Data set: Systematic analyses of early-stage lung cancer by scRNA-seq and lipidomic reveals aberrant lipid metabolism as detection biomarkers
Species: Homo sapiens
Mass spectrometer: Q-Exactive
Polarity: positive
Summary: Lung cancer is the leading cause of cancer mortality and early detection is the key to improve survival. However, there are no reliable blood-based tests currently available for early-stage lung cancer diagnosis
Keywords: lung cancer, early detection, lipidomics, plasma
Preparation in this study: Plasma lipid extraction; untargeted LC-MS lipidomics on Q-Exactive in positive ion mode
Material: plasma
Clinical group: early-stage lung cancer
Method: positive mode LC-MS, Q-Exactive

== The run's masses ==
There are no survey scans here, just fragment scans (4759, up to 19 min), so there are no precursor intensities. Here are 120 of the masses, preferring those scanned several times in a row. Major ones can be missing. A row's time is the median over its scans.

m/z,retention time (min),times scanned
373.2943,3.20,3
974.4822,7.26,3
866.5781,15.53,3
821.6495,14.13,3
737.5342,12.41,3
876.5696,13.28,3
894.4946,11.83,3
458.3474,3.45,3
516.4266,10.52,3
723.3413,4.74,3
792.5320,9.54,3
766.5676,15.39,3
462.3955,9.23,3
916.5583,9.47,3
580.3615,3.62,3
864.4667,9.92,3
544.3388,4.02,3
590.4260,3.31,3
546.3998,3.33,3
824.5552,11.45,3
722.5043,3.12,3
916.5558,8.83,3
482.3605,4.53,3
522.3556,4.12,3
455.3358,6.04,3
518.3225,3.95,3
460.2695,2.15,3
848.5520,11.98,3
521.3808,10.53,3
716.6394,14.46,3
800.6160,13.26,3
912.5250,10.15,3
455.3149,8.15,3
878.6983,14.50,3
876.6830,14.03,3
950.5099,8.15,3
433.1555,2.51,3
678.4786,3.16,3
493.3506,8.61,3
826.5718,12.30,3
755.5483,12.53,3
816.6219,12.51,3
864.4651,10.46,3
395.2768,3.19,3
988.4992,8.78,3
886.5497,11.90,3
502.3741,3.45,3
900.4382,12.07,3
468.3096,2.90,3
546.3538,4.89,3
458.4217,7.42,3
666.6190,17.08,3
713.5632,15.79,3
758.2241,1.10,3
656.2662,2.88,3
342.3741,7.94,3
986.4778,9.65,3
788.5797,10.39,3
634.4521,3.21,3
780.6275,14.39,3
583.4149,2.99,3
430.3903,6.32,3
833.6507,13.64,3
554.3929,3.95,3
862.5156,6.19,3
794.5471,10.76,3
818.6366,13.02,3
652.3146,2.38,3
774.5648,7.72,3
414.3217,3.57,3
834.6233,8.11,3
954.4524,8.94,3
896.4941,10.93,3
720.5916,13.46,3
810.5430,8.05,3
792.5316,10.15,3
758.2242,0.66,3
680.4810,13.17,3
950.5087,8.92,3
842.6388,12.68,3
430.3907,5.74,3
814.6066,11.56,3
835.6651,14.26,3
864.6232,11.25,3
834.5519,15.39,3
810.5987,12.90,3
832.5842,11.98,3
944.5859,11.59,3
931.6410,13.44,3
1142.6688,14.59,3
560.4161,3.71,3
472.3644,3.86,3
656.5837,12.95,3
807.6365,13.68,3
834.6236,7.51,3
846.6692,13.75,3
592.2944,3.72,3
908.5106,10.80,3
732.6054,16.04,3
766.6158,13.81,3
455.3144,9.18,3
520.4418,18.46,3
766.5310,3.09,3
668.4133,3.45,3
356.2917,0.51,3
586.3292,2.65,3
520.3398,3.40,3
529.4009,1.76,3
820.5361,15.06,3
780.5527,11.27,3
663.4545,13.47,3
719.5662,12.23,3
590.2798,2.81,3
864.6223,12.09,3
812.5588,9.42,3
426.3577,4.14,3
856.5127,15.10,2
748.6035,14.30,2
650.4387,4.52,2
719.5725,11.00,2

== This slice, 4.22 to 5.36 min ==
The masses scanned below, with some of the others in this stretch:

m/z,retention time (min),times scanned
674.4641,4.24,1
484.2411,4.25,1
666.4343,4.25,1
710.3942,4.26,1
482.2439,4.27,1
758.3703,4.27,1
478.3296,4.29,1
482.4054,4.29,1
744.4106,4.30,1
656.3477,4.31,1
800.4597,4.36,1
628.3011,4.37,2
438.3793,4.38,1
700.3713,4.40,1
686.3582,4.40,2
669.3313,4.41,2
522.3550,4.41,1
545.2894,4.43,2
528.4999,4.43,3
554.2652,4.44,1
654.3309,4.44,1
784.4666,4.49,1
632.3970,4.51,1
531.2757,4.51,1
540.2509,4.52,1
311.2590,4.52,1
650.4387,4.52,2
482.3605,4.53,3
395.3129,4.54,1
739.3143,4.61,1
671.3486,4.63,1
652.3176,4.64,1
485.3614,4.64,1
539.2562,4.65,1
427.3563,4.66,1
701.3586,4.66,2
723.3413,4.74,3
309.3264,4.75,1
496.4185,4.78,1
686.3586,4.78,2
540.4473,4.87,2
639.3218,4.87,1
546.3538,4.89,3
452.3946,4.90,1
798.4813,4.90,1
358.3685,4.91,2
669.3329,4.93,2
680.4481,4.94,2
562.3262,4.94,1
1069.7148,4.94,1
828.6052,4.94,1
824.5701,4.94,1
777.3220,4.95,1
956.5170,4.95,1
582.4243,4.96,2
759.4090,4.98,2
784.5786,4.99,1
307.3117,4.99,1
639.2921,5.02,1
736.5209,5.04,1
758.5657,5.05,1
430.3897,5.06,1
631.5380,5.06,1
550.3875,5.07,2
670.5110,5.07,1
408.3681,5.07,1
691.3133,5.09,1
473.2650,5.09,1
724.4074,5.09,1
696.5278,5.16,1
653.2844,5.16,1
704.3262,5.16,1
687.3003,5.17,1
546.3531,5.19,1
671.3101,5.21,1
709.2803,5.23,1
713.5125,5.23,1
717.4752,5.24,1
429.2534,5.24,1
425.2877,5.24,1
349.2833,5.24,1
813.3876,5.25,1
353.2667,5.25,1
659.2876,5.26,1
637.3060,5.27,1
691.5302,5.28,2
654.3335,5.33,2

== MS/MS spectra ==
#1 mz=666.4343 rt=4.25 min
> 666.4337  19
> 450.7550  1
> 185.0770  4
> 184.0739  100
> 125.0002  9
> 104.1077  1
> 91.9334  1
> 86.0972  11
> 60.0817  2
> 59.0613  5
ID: A weak lead: PC 25:1;O2, C33H64NO10P, [M+H]+. (p = 0.69)

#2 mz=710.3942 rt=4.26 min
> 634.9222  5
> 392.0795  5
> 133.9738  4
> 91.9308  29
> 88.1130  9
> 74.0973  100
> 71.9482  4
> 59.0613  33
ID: Comes out with scan 1, and the two masses fit one molecule, C33H64NO10P, as [M+H]+ there and [M+2Na-H]+ here. Without that clue: Low-mass fragments fit 88.1130 C5H14N+, 74.0973 C4H12N+, 59.0613 C2H7N2+.

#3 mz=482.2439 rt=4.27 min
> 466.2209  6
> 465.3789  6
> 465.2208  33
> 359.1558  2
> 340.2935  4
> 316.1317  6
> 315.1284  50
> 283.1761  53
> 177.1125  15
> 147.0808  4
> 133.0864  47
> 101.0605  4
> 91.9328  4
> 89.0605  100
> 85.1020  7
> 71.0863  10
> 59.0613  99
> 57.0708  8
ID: Best ion formula, uncertain: C23H42Cl2NO5+. (p = 0.69).
Ranked candidates for C23H38Cl2O5 [M+NH4]+:
  CCCCCCCCCc1cc(Cl)c(OCCOCCOCCOCCO)c(Cl)c1 (in silico) 0.16
  something else 0.84

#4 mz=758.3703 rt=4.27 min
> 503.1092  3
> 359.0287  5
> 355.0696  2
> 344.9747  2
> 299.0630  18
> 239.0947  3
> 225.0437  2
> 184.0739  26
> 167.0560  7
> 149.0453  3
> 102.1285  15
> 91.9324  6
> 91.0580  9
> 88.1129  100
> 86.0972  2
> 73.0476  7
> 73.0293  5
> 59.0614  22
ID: Low-mass fragments fit 102.1285 C6H16N+, 88.1129 C5H14N+, 59.0614 C2H7N2+.

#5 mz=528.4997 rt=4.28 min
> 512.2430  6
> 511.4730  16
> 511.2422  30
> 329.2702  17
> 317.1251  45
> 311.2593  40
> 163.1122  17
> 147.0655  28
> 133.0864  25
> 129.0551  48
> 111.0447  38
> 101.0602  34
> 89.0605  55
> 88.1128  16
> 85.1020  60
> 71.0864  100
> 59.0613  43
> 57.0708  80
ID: C32H66NO4+; most likely C32H62O4 as [M+NH4]+. No structure assigned. (p = 0.86). Likely class: Fatty Acyls.
Ranked candidates for C32H62O4 [M+NH4]+:
  bis(11-methyldodecyl) hexanedioate, CC(C)CCCCCCCCCCOC(=O)CCCCC(=O)OCCCCCCCCCCC(C)C 0.16
  ditridecyl hexanedioate, CCCCCCCCCCCCCOC(=O)CCCCC(=O)OCCCCCCCCCCCCC 0.12
  something else 0.72

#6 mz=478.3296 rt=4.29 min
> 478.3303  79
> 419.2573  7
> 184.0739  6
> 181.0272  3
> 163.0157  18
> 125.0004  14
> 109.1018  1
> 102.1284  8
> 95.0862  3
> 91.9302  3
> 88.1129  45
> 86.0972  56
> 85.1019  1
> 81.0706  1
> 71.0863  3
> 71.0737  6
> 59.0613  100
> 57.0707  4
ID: Composition C24H49NO6P+; not identified further. (p = 0.98)

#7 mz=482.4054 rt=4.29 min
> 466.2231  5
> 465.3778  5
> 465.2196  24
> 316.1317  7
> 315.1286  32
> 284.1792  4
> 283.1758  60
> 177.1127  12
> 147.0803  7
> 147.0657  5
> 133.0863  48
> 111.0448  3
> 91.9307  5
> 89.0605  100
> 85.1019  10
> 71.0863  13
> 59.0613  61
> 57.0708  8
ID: C25H56NO7+; most likely C25H52O7 as [M+NH4]+. No structure assigned. (p = 0.87). Likely class: Organooxygen compounds. A better scan would help confirm this.
Ranked candidates for C25H52O7 [M+NH4]+:
  CCCCCCCCCCCCCOCCOCCOCCOCCOCCOCCO 0.25
  CCCCCCCCCCCC(C)OCCOCCOCCOCCOCCOCCO (in silico) 0.05
  something else 0.70

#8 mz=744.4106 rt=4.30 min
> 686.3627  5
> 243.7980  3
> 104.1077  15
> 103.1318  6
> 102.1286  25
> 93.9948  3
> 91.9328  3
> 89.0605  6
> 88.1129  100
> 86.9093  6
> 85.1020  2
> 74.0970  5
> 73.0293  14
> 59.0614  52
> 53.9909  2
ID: Low-mass fragments fit 104.1077 C5H14NO+, 102.1286 C6H16N+, 88.1129 C5H14N+, 73.0293 C3H5O2+, 59.0614 C2H7N2+.

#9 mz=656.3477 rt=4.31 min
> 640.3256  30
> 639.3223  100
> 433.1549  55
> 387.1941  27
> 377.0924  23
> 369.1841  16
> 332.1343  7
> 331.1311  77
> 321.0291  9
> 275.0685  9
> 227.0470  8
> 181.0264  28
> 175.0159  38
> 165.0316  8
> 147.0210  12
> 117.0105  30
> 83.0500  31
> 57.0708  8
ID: Precursor loses NH3 to 639.3223. Low-mass fragments fit 83.0500 C5H7O+, 57.0708 C4H9+.

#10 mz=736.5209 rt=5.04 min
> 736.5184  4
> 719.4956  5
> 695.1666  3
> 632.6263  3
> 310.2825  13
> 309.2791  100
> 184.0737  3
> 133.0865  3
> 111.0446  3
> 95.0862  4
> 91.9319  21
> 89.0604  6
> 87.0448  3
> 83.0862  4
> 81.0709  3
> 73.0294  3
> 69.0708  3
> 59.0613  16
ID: C38H74NO12+; most likely C38H70O12 as [M+NH4]+. No structure assigned. (p = 0.73)

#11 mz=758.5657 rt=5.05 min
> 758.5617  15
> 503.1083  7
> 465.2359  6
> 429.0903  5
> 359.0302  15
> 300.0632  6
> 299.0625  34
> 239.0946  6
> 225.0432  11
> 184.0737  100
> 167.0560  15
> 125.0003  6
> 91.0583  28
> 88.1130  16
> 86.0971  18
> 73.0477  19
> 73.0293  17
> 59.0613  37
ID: C42H81NO8P+; most likely C42H80NO8P as [M+H]+. No structure assigned.

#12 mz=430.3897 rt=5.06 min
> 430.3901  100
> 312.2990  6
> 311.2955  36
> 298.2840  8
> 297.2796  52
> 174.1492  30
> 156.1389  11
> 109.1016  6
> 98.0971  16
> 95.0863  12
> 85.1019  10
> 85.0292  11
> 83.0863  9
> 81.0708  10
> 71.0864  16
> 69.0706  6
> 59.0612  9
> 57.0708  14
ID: Best ion formula, uncertain: C25H52NO4+. (p = 0.69)

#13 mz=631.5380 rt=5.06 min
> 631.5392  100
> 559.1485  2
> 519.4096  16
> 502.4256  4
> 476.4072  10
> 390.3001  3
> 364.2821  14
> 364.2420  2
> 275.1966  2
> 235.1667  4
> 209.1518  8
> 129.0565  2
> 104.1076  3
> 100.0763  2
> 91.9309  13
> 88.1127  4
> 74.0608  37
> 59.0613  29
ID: Low-mass fragments fit 104.1076 C5H14NO+, 88.1127 C5H14N+, 74.0608 C3H8NO+, 59.0613 C2H7N2+.

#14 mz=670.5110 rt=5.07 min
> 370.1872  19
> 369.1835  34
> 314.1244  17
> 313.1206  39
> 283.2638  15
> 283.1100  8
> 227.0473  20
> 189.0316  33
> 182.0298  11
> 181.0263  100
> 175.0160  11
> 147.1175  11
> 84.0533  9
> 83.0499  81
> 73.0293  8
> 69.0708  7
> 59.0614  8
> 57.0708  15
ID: Composition C34H72NO11+; not identified further. A better scan would help confirm this.

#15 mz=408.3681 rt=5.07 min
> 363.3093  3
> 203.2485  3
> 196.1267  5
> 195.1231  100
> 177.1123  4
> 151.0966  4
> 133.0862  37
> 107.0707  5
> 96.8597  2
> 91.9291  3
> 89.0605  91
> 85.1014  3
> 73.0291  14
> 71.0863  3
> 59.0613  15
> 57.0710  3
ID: [M+NH4]+ of C22H46O5; a weak lead is 2-[2-[2-(2-tetradecoxyethoxy)ethoxy]ethoxy]ethanol, CCCCCCCCCCCCCCOCCOCCOCCOCCO or something close to it. (p = 0.63)

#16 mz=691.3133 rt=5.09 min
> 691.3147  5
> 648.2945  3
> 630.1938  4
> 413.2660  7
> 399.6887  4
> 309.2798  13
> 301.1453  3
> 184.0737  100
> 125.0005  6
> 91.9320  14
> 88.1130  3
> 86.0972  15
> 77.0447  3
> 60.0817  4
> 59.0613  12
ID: Low-mass fragments fit 86.0972 C5H12N+, 59.0613 C2H7N2+.

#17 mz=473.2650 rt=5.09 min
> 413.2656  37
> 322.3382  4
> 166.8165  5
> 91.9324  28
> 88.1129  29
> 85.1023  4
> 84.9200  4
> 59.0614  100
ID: Ranked ion formulas (unconfirmed): C26H37N2O6+, score 0.15. Low-mass fragments fit 88.1129 C5H14N+, 59.0614 C2H7N2+.

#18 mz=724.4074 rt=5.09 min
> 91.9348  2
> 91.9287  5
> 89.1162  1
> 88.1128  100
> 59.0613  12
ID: Low-mass fragments fit 88.1128 C5H14N+, 59.0613 C2H7N2+.

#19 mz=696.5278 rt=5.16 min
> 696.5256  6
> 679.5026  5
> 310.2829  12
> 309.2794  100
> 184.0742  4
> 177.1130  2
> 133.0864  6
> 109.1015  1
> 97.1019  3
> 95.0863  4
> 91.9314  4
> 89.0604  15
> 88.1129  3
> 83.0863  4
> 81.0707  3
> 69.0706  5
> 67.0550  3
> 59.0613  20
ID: [M+NH4]+ of C36H70O11; a weak lead is CCCCCCCCC=CCCCCCCCC(=O)OCCOCCOCCOCCOCCOCCOCCOCCOCCO or something close to it. (p = 0.64) Likely class: Fatty Acyls.

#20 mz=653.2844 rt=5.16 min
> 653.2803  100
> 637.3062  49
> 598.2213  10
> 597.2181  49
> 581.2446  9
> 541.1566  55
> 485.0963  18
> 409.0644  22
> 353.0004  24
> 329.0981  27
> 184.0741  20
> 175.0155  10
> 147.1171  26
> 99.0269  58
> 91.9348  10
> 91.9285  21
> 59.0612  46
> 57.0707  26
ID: Low-mass fragments fit 147.1171 C11H15+, 59.0612 C2H7N2+, 57.0707 C4H9+.

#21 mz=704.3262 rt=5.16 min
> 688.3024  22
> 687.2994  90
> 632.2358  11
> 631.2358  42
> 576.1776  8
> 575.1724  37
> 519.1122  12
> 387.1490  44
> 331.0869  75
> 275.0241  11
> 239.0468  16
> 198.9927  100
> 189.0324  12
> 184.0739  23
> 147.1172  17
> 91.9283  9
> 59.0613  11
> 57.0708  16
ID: Precursor loses NH3 to 687.2994. Low-mass fragments fit 147.1172 C11H15+, 59.0613 C2H7N2+, 57.0708 C4H9+.

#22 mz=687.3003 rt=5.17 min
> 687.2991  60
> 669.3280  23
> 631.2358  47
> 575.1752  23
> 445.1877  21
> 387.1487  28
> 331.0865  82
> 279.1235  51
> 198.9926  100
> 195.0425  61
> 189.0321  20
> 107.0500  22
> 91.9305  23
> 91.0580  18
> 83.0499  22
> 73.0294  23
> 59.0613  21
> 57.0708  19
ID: Low-mass fragments fit 107.0500 C7H7O+, 83.0499 C5H7O+, 73.0294 C3H5O2+, 59.0613 C2H7N2+, 57.0708 C4H9+.

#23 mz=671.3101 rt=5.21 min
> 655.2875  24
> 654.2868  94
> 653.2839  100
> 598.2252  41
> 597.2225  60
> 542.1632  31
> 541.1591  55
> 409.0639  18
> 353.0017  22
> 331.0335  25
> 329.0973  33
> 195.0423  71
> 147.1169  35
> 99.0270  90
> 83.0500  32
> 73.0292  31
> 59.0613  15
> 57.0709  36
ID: Precursor loses NH3 to 654.2868. Low-mass fragments fit 147.1169 C11H15+, 83.0500 C5H7O+, 73.0292 C3H5O2+, 59.0613 C2H7N2+, 57.0709 C4H9+.

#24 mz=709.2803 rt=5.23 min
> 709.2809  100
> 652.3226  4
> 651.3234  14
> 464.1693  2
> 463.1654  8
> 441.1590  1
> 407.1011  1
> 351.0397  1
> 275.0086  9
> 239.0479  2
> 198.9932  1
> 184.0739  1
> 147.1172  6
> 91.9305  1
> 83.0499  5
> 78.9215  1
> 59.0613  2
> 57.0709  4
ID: Low-mass fragments fit 147.1172 C11H15+, 83.0499 C5H7O+, 59.0613 C2H7N2+, 57.0709 C4H9+.

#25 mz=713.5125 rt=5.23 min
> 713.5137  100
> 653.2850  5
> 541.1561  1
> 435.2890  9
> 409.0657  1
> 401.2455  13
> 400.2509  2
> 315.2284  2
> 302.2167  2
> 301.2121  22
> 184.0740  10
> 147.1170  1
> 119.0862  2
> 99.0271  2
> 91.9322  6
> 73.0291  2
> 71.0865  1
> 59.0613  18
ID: Low-mass fragments fit 147.1170 C11H15+, 119.0862 C9H11+, 73.0291 C3H5O2+, 71.0865 C5H11+, 59.0613 C2H7N2+.

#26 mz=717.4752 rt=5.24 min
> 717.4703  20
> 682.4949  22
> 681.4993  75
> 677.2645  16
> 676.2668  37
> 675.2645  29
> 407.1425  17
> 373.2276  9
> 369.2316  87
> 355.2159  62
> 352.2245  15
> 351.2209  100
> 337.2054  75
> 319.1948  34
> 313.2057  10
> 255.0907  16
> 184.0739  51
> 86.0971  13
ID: Precursor loses HCl to 681.4993. Low-mass fragments fit 86.0971 C5H12N+.

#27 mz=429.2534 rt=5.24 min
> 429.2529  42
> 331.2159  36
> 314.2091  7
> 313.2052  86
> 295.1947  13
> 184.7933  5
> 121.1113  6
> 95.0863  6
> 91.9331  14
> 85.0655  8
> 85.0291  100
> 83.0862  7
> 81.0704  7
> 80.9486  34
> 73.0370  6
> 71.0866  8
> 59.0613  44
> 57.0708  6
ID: Low-mass fragments fit 85.0655 C5H9O+, 85.0291 C4H5O2+, 83.0862 C6H11+, 71.0866 C5H11+, 59.0613 C2H7N2+.

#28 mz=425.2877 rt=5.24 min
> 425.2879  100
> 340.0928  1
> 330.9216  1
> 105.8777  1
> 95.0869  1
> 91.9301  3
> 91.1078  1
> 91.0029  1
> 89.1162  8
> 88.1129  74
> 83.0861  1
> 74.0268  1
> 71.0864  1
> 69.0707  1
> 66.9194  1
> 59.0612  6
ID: Low-mass fragments fit 88.1129 C5H14N+, 59.0612 C2H7N2+.

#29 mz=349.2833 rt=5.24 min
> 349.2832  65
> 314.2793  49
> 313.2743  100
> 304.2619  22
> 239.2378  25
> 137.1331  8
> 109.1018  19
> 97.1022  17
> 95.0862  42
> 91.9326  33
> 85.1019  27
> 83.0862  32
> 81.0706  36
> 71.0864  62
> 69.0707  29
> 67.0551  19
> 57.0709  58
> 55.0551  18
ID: C19H38N2NaO2+; most likely C19H38N2O2 as [M+Na]+. No structure assigned. This ion alone may not settle the call. (p = 0.79)

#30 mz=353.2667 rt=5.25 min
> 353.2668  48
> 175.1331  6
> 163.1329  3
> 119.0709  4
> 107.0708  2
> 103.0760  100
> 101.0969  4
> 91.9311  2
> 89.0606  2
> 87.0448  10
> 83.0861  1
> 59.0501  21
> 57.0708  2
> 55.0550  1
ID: Ranked ion formulas (unconfirmed): C19H38NaO4+, score 0.15. Low-mass fragments fit 87.0448 C4H7O2+, 59.0501 C3H7O+.

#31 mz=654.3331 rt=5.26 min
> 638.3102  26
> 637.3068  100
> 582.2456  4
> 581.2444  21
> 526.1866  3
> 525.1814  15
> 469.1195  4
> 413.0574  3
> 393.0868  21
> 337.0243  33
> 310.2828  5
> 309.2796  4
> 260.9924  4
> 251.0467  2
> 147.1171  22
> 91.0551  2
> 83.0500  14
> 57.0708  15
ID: [M+NH4]+ of C33H50O8P2; best candidate, uncertain: CC(C)(C)c1ccc(OP2(=O)OCC3(CO2)COP(=O)(Oc2ccc(C(C)(C)C)cc2C(C)(C)C)OC3)c(C(C)(C)C)c1. (p = 0.62).
Ranked candidates for C33H50O8P2 [M+NH4]+:
  CC(C)(C)c1ccc(OP2(=O)OCC3(CO2)COP(=O)(Oc2ccc(C(C)(C)C)cc2C(C)(C)C)OC3)c(C(C)(C)C)c1 0.62
  something else 0.38

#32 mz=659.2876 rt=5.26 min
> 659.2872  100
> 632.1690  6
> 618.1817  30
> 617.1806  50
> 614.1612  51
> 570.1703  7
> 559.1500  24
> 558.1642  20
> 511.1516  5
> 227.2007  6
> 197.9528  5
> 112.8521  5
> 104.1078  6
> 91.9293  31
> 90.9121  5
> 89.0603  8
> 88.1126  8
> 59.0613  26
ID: Elutes with scan 31, and together they fit one molecule, C33H50O8P2, as [M+NH4]+ there and [M+Na]+ here. That would make the ion C33H50NaO8P2+.

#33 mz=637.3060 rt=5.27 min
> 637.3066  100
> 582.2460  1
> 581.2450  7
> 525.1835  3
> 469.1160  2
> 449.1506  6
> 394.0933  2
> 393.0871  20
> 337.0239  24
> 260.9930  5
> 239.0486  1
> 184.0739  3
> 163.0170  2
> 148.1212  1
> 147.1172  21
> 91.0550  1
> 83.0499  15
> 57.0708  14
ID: Elutes with scan 31, and together they fit one molecule, C33H50O8P2, as [M+NH4]+ there and [M+H]+ here. That would make the ion C33H51O8P2+.

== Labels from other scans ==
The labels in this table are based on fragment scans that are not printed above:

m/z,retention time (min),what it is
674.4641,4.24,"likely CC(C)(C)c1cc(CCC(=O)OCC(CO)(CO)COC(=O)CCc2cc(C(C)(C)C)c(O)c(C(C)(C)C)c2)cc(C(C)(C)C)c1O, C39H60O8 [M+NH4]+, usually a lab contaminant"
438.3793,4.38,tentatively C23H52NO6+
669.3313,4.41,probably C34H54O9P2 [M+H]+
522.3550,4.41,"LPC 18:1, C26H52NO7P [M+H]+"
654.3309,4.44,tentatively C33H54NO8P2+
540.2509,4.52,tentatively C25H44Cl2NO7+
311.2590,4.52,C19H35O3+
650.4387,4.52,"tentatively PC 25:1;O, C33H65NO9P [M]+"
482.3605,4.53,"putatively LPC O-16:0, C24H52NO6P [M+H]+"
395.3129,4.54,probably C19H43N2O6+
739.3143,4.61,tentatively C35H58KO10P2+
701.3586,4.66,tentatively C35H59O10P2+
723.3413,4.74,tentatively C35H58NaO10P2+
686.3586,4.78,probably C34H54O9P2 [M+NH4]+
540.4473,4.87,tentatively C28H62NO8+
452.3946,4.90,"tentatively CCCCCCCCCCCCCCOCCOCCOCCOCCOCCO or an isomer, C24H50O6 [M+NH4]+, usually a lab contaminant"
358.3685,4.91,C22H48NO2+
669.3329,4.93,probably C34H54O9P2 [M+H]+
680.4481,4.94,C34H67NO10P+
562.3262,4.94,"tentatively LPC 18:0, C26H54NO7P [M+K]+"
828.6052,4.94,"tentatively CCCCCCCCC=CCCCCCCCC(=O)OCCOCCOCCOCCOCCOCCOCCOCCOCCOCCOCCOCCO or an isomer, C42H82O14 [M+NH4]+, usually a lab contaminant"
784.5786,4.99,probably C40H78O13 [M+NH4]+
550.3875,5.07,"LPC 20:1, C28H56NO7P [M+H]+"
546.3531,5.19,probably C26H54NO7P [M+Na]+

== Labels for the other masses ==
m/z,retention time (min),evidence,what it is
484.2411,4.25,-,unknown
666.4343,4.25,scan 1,"tentatively PC 25:1;O2, C33H64NO10P [M+H]+"
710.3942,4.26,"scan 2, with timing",probably [M+2Na-H]+ of the molecule that gives 666.4343 (tentatively PC 25:1;O2)
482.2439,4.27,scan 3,tentatively C23H42Cl2NO5+
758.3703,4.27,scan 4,unknown
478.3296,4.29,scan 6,C24H49NO6P+
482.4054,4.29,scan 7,probably C25H52O7 [M+NH4]+
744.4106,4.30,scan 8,unknown
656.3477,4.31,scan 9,unknown
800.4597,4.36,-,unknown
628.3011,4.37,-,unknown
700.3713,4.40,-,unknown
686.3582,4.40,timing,probably [M+NH4]+ of the molecule that gives 669.3313 (C34H54O9P2)
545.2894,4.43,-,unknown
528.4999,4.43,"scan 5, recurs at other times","probably C32H62O4 [M+NH4]+ (perhaps background, or a peak's tail)"
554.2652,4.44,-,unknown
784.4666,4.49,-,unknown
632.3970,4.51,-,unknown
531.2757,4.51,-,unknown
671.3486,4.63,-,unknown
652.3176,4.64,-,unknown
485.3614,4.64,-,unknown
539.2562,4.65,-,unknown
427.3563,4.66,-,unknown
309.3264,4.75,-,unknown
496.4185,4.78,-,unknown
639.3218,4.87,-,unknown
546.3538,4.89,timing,probably [M+Na]+ of the molecule that gives 562.3262 (tentatively LPC 18:0)
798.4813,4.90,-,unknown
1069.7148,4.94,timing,probably [2M+Na]+ of the molecule that gives 562.3262 (tentatively LPC 18:0)
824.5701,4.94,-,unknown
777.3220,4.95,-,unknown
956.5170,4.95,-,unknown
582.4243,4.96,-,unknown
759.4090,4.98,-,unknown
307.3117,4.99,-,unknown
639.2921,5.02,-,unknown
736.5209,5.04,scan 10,probably C38H70O12 [M+NH4]+
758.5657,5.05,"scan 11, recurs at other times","probably C42H80NO8P [M+H]+ (perhaps background, or a peak's tail)"
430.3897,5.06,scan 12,tentatively C25H52NO4+
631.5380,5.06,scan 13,unknown
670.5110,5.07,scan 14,probably C34H72NO11+
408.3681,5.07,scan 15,"tentatively 2-[2-[2-(2-tetradecoxyethoxy)ethoxy]ethoxy]ethanol or an isomer, C22H46O5 [M+NH4]+, usually a lab contaminant"
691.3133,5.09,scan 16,unknown
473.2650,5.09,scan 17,unknown
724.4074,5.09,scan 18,unknown
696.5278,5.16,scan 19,"tentatively CCCCCCCCC=CCCCCCCCC(=O)OCCOCCOCCOCCOCCOCCOCCOCCOCCO or an isomer, C36H70O11 [M+NH4]+, usually a lab contaminant"
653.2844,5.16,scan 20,unknown
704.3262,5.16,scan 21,unknown
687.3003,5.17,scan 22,unknown
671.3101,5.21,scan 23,unknown
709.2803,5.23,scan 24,unknown
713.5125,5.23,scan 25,unknown
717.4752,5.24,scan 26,unknown
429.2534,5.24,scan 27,unknown
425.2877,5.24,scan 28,unknown
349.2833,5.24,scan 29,probably C19H38N2O2 [M+Na]+
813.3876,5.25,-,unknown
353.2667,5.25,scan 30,unknown
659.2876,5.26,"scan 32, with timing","probably [M+Na]+ of the molecule that gives 654.3335 (C33H50O8P2), usually a lab contaminant"
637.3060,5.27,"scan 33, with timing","probably [M+H]+ of the molecule that gives 654.3335 (C33H50O8P2), usually a lab contaminant"
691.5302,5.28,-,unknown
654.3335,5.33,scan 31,"tentatively CC(C)(C)c1ccc(OP2(=O)OCC3(CO2)COP(=O)(Oc2ccc(C(C)(C)C)cc2C(C)(C)C)OC3)c(C(C)(C)C)c1, C33H50O8P2 [M+NH4]+, usually a lab contaminant"

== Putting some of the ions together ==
- At 4.25 min, 2 masses probably come from one molecule, tentatively PC 25:1;O2 (C33H64NO10P): 666.4343 [M+H]+ and 710.3942 [M+2Na-H]+.
- At 4.41 min, 2 masses probably come from one molecule, C34H54O9P2: 669.3313 [M+H]+ and 686.3582 [M+NH4]+.
- At 4.94 min, 3 masses probably come from one molecule, tentatively LPC 18:0 (C26H54NO7P): 562.3262 [M+K]+, 546.3538 [M+Na]+ and 1069.7148 [2M+Na]+.
- At 5.33 min, 3 masses probably come from one molecule, tentatively CC(C)(C)c1ccc(OP2(=O)OCC3(CO2)COP(=O)(Oc2ccc(C(C)(C)C)cc2C(C)(C)C)OC3)c(C(C)(C)C)c1 (C33H50O8P2), usually a lab contaminant: 654.3335 [M+NH4]+, 637.3060 [M+H]+ and 659.2876 [M+Na]+.